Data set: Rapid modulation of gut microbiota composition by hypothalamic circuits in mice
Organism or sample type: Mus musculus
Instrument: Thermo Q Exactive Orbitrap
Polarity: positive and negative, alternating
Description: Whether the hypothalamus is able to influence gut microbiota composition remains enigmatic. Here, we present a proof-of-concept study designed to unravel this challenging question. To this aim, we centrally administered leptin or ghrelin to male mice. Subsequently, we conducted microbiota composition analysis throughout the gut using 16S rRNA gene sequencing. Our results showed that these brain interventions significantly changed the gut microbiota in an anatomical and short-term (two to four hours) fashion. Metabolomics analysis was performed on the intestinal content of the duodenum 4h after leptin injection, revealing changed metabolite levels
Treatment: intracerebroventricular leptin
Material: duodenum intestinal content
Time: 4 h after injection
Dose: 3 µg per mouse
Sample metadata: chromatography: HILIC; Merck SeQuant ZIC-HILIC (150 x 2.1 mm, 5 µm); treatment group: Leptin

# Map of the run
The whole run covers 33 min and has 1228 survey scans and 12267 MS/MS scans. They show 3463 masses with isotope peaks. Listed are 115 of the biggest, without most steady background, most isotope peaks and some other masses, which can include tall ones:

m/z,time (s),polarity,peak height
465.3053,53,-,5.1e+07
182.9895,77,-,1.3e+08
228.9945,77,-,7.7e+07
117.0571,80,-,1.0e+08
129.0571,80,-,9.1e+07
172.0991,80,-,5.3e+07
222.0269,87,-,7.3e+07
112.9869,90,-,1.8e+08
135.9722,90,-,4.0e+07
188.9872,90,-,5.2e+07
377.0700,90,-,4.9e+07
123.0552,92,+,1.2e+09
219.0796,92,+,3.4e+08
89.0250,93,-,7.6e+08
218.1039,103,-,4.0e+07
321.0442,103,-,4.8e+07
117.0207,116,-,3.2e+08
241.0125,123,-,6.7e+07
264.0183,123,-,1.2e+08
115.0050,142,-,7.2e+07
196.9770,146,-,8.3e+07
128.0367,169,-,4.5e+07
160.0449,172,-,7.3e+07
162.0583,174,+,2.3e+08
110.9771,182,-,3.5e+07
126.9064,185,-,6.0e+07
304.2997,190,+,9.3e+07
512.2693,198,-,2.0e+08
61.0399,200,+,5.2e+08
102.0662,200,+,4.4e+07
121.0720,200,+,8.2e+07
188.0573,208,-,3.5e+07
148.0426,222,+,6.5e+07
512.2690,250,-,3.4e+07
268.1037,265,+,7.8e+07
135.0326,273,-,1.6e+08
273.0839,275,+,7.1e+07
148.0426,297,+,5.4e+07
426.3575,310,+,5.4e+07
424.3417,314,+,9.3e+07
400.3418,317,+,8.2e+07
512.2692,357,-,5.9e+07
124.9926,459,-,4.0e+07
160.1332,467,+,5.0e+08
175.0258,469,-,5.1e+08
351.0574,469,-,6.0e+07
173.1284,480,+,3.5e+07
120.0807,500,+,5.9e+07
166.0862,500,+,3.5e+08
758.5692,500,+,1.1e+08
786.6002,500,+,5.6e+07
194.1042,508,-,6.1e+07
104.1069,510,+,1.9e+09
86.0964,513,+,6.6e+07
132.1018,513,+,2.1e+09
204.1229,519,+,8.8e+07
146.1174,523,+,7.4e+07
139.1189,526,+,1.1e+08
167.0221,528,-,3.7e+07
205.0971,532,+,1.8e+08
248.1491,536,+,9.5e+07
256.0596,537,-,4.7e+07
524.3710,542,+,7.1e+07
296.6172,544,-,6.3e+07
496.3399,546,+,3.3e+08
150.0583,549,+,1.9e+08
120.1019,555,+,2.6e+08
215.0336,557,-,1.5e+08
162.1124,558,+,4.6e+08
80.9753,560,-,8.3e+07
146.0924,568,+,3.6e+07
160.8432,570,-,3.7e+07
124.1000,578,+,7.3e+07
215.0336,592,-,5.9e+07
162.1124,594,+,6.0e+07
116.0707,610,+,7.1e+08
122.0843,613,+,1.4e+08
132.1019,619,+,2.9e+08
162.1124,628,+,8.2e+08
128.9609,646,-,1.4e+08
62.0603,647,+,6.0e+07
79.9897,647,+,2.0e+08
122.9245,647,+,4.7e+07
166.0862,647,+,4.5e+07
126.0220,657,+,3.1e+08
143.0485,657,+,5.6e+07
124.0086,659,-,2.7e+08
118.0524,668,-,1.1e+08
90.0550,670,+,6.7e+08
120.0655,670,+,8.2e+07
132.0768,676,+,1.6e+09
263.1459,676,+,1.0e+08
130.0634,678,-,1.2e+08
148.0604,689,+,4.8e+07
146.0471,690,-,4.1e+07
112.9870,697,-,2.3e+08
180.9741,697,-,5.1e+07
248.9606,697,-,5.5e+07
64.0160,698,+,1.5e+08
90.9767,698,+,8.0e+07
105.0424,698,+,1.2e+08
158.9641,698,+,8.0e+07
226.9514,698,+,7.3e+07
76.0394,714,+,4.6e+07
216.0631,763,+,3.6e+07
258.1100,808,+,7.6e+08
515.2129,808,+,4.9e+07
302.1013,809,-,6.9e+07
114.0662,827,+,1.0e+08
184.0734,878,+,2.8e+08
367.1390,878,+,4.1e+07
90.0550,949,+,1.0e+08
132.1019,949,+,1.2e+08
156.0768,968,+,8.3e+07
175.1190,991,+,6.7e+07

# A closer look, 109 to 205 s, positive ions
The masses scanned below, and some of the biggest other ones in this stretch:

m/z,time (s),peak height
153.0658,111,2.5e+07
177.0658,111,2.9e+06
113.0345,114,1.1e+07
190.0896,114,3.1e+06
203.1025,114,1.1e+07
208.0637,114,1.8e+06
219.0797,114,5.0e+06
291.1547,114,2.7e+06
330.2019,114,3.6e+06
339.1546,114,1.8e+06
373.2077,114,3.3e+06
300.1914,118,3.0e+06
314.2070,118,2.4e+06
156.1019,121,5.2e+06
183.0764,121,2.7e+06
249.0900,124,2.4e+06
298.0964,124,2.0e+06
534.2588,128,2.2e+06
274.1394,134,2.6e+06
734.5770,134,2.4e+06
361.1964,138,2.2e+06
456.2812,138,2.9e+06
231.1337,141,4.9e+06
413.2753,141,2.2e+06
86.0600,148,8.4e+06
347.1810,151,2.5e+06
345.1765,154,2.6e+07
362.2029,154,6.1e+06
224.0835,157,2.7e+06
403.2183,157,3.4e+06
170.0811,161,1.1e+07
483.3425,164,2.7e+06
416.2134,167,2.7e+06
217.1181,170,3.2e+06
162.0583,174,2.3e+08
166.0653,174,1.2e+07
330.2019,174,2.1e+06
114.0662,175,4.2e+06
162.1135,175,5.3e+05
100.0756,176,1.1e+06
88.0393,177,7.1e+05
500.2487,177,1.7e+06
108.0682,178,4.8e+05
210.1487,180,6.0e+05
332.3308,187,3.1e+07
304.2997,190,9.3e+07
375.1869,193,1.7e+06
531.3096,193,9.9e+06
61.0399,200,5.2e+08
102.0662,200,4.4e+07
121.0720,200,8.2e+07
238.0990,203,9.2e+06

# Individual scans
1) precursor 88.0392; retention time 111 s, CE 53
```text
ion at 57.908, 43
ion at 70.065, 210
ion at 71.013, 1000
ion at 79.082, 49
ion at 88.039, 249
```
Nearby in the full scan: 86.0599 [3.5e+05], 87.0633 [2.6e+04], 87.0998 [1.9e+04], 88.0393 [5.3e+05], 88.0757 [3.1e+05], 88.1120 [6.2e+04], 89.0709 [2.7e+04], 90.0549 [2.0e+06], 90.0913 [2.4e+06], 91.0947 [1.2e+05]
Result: Ion formula C3H6NO2+; adduct and structure open. Estimated probability 1.00.
Assigned peaks: m/z 71.013 C3H3O2+ (loss of NH3); m/z 88.039 C3H6NO2+ (precursor)

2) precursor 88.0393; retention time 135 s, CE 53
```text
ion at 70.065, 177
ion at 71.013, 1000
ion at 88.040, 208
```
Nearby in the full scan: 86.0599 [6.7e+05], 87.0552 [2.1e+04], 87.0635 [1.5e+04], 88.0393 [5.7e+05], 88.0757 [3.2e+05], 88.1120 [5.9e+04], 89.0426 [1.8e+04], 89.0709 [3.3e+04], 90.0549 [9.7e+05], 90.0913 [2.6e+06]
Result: Ion formula C3H6NO2+; adduct and structure open. Estimated probability 1.00.
Assigned peaks: m/z 71.013 C3H3O2+ (loss of NH3); m/z 88.040 C3H6NO2+ (precursor)

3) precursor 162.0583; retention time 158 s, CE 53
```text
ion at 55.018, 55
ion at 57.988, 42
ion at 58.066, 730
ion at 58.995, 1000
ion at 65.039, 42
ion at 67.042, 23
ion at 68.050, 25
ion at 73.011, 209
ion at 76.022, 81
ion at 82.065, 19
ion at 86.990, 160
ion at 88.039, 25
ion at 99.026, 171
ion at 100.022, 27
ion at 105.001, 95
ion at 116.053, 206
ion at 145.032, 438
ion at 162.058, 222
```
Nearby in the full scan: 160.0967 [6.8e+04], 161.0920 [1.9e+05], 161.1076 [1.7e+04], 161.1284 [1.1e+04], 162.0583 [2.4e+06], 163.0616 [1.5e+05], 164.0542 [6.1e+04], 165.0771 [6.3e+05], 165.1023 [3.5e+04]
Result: Likely formula C6H11NO2S ([M+H]+, ion C6H12NO2S+). Estimated probability 0.99. Class: Carboxylic acids and derivatives.
Assigned peaks: m/z 55.018 C3H3O+; m/z 58.066 C3H8N+; m/z 58.995 C2H3S+; m/z 65.039 C5H5+; m/z 73.011 C3H5S+ (loss of C3H7NO2); m/z 76.022 C2H6NS+ (loss of C4H6O2); m/z 86.990 C3H3OS+ (loss of C3H9NO); m/z 99.026 C5H7S+ (loss of CH5NO2); m/z 105.001 C3H5O2S+ (loss of C3H7N); m/z 116.053 C5H10NS+ (loss of CH2O2); m/z 145.032 C6H9O2S+ (loss of NH3); m/z 162.058 C6H12NO2S+ (precursor)
Ranked candidates for C6H11NO2S [M+H]+: CC1(C)NC(C(=O)O)CS1 29%; 2-ethyl-1,3-thiazolidine-4-carboxylic acid, CCC1NC(C(=O)O)CS1 24%; 6-methylthiomorpholine-3-carboxylic acid, CC1CNC(C(=O)O)CS1 4%; none of these 43%

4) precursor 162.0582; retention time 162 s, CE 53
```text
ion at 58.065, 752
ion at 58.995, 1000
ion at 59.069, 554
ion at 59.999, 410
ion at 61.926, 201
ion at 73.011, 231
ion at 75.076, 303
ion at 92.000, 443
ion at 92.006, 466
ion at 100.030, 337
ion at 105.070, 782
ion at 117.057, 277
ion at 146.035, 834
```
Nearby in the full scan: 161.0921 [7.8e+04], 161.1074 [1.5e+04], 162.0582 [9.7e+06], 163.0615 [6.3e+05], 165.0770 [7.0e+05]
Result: Likely formula C6H11NO2S ([M+H]+, ion C6H12NO2S+). Some main peaks are unassigned, so the spectrum may be mixed.

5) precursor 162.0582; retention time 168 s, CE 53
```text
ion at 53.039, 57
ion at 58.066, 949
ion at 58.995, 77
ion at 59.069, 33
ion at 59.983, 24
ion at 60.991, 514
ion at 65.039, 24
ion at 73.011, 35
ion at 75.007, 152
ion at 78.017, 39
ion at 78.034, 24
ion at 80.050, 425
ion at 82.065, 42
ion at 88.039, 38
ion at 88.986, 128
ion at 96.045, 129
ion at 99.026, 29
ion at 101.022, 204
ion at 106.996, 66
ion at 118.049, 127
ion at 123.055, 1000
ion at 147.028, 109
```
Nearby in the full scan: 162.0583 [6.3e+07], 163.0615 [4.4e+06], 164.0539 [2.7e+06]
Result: Ion formula probably C6H12NO2S+. Some main peaks are unassigned, so the spectrum may be mixed.

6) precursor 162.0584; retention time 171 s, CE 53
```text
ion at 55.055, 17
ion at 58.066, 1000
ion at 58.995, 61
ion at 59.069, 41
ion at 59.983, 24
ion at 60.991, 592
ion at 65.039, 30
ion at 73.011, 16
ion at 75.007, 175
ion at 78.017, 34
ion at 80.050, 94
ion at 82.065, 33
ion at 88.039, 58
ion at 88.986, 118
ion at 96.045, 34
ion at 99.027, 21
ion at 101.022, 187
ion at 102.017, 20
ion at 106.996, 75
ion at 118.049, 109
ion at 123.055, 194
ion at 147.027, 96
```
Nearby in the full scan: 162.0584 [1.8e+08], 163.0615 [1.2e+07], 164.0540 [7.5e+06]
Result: Likely formula C6H11NO2S ([M+H]+, ion C6H12NO2S+). Some main peaks are unassigned, so the spectrum may be mixed.

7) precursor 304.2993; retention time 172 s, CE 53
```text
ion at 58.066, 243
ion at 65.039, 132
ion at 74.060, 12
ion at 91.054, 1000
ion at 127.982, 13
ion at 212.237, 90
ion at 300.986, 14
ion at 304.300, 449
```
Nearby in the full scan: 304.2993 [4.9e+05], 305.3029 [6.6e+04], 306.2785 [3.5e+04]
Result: Benzododecinium, CCCCCCCCCCCC[N+](C)(C)Cc1ccccc1 or a close isomer (C21H38N, [M]+). Estimated probability 0.96. Class: Benzene and substituted derivatives.
Assigned peaks: m/z 58.066 C3H8N+; m/z 65.039 C5H5+; m/z 91.054 C7H7+; m/z 212.237 C14H30N+ (loss of C7H8); m/z 304.300 C21H38N+ (precursor)

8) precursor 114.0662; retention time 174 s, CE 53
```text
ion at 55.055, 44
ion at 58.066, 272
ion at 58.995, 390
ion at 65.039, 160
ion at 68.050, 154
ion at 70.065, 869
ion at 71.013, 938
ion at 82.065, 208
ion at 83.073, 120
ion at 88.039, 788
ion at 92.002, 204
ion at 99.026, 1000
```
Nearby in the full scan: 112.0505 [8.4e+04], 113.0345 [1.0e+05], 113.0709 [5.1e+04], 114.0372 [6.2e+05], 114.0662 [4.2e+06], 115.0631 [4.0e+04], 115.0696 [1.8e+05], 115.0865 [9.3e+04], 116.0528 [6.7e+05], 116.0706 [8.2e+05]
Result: Ion formula C4H8N3O+; adduct and structure open. This scan alone may not settle the call. Some main peaks are unassigned, so the spectrum may be mixed.

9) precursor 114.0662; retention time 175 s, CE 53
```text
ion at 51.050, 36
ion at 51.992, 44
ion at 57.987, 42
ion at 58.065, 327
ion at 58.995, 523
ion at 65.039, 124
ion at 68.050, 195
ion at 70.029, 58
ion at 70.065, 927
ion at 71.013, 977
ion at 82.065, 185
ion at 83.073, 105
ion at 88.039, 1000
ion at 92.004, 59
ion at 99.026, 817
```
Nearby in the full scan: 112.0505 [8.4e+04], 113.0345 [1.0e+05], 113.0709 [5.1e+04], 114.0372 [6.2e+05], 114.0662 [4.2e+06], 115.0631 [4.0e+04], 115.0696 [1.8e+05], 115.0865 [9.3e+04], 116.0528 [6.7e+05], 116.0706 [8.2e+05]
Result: Ion formula C4H8N3O+; adduct and structure open. This scan alone may not settle the call. Some main peaks are unassigned, so the spectrum may be mixed.

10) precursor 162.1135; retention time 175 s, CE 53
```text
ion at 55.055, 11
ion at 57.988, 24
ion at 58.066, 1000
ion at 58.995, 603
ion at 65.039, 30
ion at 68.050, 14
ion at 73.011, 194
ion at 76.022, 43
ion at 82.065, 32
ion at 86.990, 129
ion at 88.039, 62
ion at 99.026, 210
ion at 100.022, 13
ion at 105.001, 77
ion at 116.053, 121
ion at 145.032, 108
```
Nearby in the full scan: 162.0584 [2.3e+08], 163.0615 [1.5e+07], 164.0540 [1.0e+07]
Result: Ion formula probably C7H16NO3+. The spectrum may be mixed.

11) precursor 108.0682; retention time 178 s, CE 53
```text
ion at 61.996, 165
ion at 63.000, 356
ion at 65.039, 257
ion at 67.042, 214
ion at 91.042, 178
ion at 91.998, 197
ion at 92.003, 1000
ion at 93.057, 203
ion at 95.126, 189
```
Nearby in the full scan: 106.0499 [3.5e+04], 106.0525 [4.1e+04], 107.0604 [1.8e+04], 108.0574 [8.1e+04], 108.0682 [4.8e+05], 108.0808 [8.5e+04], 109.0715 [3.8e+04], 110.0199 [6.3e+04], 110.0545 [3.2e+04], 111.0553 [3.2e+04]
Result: Mass differences fit NH3 to 91.042. Fragments with one fitting formula: 65.039 C5H5+.

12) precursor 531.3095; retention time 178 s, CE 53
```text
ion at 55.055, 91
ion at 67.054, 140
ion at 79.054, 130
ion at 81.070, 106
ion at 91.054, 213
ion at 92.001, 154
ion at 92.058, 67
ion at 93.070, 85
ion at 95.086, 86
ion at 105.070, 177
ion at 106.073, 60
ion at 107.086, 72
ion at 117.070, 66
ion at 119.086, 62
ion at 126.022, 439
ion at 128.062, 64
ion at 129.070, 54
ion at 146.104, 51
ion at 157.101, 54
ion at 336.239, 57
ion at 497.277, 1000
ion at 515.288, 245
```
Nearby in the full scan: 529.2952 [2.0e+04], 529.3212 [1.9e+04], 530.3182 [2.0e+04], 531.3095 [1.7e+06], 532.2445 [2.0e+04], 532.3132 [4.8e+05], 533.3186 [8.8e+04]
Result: Ion formula probably C26H47N2O7S+. Another ion of the same compound would help confirm this. Estimated probability 0.63.
Assigned peaks: m/z 55.055 C4H7+; m/z 67.054 C5H7+; m/z 79.054 C6H7+; m/z 81.070 C6H9+; m/z 91.054 C7H7+; m/z 92.001 C4N2O+•; m/z 93.070 C7H9+; m/z 95.086 C7H11+; m/z 105.070 C8H9+; m/z 107.086 C8H11+; m/z 117.070 C9H9+; m/z 119.086 C9H11+; m/z 126.022 C2H8NO3S+; m/z 129.070 C10H9+; m/z 157.101 C12H13+; m/z 336.239 C16H34NO6+

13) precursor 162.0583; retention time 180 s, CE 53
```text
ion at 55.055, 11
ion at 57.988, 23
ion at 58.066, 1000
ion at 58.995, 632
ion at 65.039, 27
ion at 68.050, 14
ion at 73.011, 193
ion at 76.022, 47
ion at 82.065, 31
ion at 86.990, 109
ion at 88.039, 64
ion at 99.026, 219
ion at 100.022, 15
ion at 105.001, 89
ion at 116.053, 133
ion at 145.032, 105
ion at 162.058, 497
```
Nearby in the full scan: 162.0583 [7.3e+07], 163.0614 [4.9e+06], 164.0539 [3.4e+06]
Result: Ion formula C6H12NO2S+; adduct and structure open. Estimated probability 1.00. Class: Carboxylic acids and derivatives.
Assigned peaks: m/z 58.066 C3H8N+; m/z 58.995 C2H3S+; m/z 73.011 C3H5S+ (loss of C3H7NO2); m/z 76.022 C2H6NS+ (loss of C4H6O2); m/z 86.990 C3H3OS+ (loss of C3H9NO); m/z 88.039 C3H6NO2+ (loss of C3H6S); m/z 99.026 C5H7S+ (loss of CH5NO2); m/z 105.001 C3H5O2S+ (loss of C3H7N); m/z 116.053 C5H10NS+ (loss of CH2O2); m/z 145.032 C6H9O2S+ (loss of NH3); m/z 162.058 C6H12NO2S+ (precursor)

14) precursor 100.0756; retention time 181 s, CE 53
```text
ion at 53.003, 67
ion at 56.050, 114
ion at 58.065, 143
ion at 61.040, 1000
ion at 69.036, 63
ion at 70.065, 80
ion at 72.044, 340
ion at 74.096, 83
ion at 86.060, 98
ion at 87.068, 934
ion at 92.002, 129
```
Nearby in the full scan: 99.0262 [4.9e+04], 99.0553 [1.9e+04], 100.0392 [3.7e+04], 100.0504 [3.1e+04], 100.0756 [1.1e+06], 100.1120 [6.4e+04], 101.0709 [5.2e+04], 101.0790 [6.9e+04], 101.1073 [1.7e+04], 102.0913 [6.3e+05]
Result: Ion formula C5H10NO+; adduct and structure open. Estimated probability 0.90.
Assigned peaks: m/z 53.003 C3HO+; m/z 56.050 C3H6N+ (loss of C2H4O); m/z 58.065 C3H8N+ (loss of C2H2O); m/z 70.065 C4H8N+ (loss of CH2O); m/z 72.044 C3H6NO+ (loss of C2H4); m/z 86.060 C4H8NO+ (loss of CH2)

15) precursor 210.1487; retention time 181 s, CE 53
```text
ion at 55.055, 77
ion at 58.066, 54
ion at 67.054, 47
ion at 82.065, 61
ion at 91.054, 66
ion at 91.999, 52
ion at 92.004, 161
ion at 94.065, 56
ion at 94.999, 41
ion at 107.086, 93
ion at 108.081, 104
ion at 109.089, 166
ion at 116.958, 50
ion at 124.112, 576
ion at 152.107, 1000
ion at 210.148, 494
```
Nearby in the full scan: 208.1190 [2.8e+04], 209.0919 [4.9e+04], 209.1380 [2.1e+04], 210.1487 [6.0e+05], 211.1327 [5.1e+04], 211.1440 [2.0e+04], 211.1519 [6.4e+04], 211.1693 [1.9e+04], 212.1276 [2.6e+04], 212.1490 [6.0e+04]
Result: Likely formula C12H19NO2 ([M+H]+, ion C12H20NO2+). Estimated probability 0.71.
Assigned peaks: m/z 55.055 C4H7+; m/z 58.066 C3H8N+; m/z 67.054 C5H7+; m/z 82.065 C5H8N+; m/z 91.054 C7H7+; m/z 94.065 C6H8N+; m/z 107.086 C8H11+; m/z 108.081 C7H10N+; m/z 124.112 C8H14N+ (loss of C4H6O2); m/z 152.107 C9H14NO+ (loss of C3H6O); m/z 210.148 C12H20NO2+ (precursor)

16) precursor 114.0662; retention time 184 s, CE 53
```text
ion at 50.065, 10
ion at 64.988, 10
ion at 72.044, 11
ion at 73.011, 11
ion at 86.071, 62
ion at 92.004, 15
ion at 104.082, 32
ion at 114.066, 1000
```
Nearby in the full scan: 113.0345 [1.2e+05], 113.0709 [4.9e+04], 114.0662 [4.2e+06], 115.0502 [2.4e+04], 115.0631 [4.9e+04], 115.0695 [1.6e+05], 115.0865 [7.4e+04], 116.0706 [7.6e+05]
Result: Ion formula C4H8N3O+; adduct and structure open. This scan alone may not settle the call.

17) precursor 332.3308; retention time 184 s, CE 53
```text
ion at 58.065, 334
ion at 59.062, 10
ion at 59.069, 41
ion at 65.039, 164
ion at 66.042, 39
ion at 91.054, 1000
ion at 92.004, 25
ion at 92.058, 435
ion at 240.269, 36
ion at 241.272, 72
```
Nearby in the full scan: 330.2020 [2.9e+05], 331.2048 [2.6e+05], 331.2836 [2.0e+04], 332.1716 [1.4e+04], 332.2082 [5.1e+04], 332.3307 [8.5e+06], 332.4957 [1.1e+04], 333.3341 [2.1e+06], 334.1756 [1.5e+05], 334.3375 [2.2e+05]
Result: Benzyl-dimethyl-tetradecylammonium, CCCCCCCCCCCCCC[N+](C)(C)Cc1ccccc1 or a close isomer (C23H42N, [M]+). Estimated probability 0.95. Class: Benzene and substituted derivatives.
Assigned peaks: m/z 58.065 C3H8N+; m/z 65.039 C5H5+; m/z 91.054 C7H7+

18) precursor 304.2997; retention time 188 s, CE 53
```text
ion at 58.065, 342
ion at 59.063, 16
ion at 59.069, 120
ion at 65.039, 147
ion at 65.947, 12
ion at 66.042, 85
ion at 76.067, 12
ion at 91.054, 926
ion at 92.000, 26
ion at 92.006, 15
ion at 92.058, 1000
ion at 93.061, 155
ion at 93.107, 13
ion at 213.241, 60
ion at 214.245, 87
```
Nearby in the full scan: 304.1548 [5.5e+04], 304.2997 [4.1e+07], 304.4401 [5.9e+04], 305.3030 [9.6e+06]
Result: Ion formula C21H38N+; adduct and structure open. Estimated probability 0.99. Class: Benzene and substituted derivatives.
Assigned peaks: m/z 58.065 C3H8N+; m/z 65.039 C5H5+; m/z 91.054 C7H7+

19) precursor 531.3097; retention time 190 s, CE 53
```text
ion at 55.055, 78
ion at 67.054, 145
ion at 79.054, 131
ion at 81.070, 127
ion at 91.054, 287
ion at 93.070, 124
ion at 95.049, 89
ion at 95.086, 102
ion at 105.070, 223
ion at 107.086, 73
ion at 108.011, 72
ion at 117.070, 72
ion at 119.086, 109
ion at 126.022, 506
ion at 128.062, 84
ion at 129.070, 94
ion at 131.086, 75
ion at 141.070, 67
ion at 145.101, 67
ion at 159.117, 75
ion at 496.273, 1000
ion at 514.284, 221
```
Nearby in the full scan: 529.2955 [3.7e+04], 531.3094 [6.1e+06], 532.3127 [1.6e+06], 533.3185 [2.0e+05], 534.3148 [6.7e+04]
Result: Ion formula probably C26H47N2O7S+. Another ion of the same compound would help confirm this. Estimated probability 0.52.
Assigned peaks: m/z 55.055 C4H7+; m/z 67.054 C5H7+; m/z 79.054 C6H7+; m/z 81.070 C6H9+; m/z 91.054 C7H7+; m/z 93.070 C7H9+; m/z 95.049 C6H7O+; m/z 95.086 C7H11+; m/z 105.070 C8H9+; m/z 107.086 C8H11+; m/z 108.011 C2H6NO2S+; m/z 117.070 C9H9+; m/z 119.086 C9H11+; m/z 126.022 C2H8NO3S+; m/z 129.070 C10H9+; m/z 131.086 C10H11+; m/z 141.070 C11H9+; m/z 145.101 C11H13+; m/z 159.117 C12H15+; m/z 496.273 C26H42NO6S+ (loss of H2O + NH3); m/z 514.284 C26H44NO7S+ (loss of NH3)

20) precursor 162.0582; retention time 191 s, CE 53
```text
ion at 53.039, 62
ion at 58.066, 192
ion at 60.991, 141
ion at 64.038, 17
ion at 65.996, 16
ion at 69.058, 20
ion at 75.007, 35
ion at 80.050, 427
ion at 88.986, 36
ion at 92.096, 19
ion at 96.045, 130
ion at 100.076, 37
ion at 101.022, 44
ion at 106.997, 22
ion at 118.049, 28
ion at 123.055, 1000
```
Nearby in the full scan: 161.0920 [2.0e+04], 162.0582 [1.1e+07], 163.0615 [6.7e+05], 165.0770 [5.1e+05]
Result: Ion formula probably C6H12NO2S+. Some main peaks are unassigned, so the spectrum may be mixed.

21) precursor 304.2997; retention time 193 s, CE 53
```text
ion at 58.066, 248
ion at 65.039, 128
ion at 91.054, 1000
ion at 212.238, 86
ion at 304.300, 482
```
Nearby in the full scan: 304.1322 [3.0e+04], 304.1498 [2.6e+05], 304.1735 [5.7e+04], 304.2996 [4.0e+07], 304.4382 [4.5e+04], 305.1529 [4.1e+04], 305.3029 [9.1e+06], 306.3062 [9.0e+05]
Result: Benzododecinium, CCCCCCCCCCCC[N+](C)(C)Cc1ccccc1 or a close isomer (C21H38N, [M]+). Estimated probability 0.97. Class: Benzene and substituted derivatives.
Assigned peaks: m/z 58.066 C3H8N+; m/z 65.039 C5H5+; m/z 91.054 C7H7+; m/z 212.238 C14H30N+ (loss of C7H8); m/z 304.300 C21H38N+ (precursor)

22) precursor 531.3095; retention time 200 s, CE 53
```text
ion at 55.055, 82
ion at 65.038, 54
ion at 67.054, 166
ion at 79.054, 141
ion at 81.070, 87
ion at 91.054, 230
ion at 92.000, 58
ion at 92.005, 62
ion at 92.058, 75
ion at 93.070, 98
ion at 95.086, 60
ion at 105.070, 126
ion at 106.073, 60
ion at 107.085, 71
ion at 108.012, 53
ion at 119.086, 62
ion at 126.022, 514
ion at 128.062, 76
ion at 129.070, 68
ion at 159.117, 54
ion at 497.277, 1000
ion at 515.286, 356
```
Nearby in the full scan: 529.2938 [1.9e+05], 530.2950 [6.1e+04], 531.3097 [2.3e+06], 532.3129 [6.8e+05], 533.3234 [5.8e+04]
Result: Ion formula probably C26H47N2O7S+. Another ion of the same compound would help confirm this.

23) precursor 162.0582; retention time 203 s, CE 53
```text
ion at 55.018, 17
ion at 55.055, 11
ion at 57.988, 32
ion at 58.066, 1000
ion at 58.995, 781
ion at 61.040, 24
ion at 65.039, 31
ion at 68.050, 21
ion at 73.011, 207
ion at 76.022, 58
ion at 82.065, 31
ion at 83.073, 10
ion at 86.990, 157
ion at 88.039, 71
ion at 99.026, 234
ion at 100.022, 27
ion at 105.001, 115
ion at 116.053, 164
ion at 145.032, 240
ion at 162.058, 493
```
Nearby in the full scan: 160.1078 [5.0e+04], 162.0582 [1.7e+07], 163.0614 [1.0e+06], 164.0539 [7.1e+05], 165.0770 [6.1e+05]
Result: Likely formula C6H11NO2S ([M+H]+, ion C6H12NO2S+). Estimated probability 1.00. Class: Carboxylic acids and derivatives.
Assigned peaks: m/z 58.066 C3H8N+; m/z 58.995 C2H3S+; m/z 73.011 C3H5S+ (loss of C3H7NO2); m/z 76.022 C2H6NS+ (loss of C4H6O2); m/z 86.990 C3H3OS+ (loss of C3H9NO); m/z 88.039 C3H6NO2+ (loss of C3H6S); m/z 99.026 C5H7S+ (loss of CH5NO2); m/z 105.001 C3H5O2S+ (loss of C3H7N); m/z 116.053 C5H10NS+ (loss of CH2O2); m/z 145.032 C6H9O2S+ (loss of NH3); m/z 162.058 C6H12NO2S+ (precursor)
Ranked candidates for C6H11NO2S [M+H]+: CC1(C)NC(C(=O)O)CS1 29%; 2-ethyl-1,3-thiazolidine-4-carboxylic acid, CCC1NC(C(=O)O)CS1 24%; 6-methylthiomorpholine-3-carboxylic acid, CC1CNC(C(=O)O)CS1 4%; none of these 43%

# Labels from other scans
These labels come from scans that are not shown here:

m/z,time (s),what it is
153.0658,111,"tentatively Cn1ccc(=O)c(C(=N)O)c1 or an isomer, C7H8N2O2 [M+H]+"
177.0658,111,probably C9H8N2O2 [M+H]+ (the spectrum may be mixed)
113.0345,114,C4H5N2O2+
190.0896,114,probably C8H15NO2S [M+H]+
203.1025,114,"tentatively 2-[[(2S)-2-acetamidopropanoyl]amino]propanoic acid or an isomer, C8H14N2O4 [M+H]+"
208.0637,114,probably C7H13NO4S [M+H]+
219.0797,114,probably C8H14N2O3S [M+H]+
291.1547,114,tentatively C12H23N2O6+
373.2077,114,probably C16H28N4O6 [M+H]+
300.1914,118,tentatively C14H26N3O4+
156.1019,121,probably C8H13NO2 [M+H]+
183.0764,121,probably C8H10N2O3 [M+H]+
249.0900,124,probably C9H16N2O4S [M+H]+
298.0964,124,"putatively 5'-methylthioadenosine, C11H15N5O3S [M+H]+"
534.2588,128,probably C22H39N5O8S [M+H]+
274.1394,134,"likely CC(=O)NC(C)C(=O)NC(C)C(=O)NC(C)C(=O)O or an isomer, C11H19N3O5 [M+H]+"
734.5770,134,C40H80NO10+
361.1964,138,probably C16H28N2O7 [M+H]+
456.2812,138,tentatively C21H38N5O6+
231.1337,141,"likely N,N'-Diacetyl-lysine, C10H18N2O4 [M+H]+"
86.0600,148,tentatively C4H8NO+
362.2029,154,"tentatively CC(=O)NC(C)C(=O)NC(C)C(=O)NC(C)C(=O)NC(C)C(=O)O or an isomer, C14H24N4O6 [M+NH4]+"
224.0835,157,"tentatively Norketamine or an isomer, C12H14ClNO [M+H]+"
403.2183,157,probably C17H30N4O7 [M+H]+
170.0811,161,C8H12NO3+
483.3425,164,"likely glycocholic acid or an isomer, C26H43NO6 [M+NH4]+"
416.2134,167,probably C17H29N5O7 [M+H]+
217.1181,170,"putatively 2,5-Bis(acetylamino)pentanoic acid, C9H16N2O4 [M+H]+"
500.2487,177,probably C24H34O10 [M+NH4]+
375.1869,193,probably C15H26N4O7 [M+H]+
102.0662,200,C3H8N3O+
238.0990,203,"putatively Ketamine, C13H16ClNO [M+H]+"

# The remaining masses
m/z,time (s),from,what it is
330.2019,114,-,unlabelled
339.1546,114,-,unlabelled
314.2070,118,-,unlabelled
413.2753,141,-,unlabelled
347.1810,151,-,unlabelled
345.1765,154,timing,probably [M+H]+ of the molecule that gives 362.2029 (C14H24N4O6)
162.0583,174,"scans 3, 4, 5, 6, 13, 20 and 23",probably C6H11NO2S [M+H]+
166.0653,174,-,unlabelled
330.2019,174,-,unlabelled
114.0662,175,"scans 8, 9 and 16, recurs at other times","probably C4H8N3O+ (the spectrum may be mixed) (perhaps background, or a peak's tail)"
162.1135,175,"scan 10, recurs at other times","tentatively C7H16NO3+ (the spectrum may be mixed) (perhaps background, or a peak's tail)"
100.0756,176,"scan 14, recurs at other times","C5H10NO+ (perhaps background, or a peak's tail)"
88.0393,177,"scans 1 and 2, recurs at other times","C3H6NO2+ (perhaps background, or a peak's tail)"
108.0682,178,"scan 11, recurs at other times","unlabelled (perhaps background, or a peak's tail)"
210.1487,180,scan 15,probably C12H19NO2 [M+H]+
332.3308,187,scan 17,"Benzyl-dimethyl-tetradecylammonium or an isomer, C23H42N [M]+, usually a lab contaminant"
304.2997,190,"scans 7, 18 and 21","Benzododecinium or an isomer, C21H38N [M]+, usually a lab contaminant"
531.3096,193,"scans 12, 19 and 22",tentatively C26H47N2O7S+
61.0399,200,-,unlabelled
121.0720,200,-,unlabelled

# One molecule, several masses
- At 154 s, 2 masses probably come from one molecule, tentatively CC(=O)NC(C)C(=O)NC(C)C(=O)NC(C)C(=O)NC(C)C(=O)O or an isomer (C14H24N4O6): 362.2029 [M+NH4]+ and 345.1765 [M+H]+.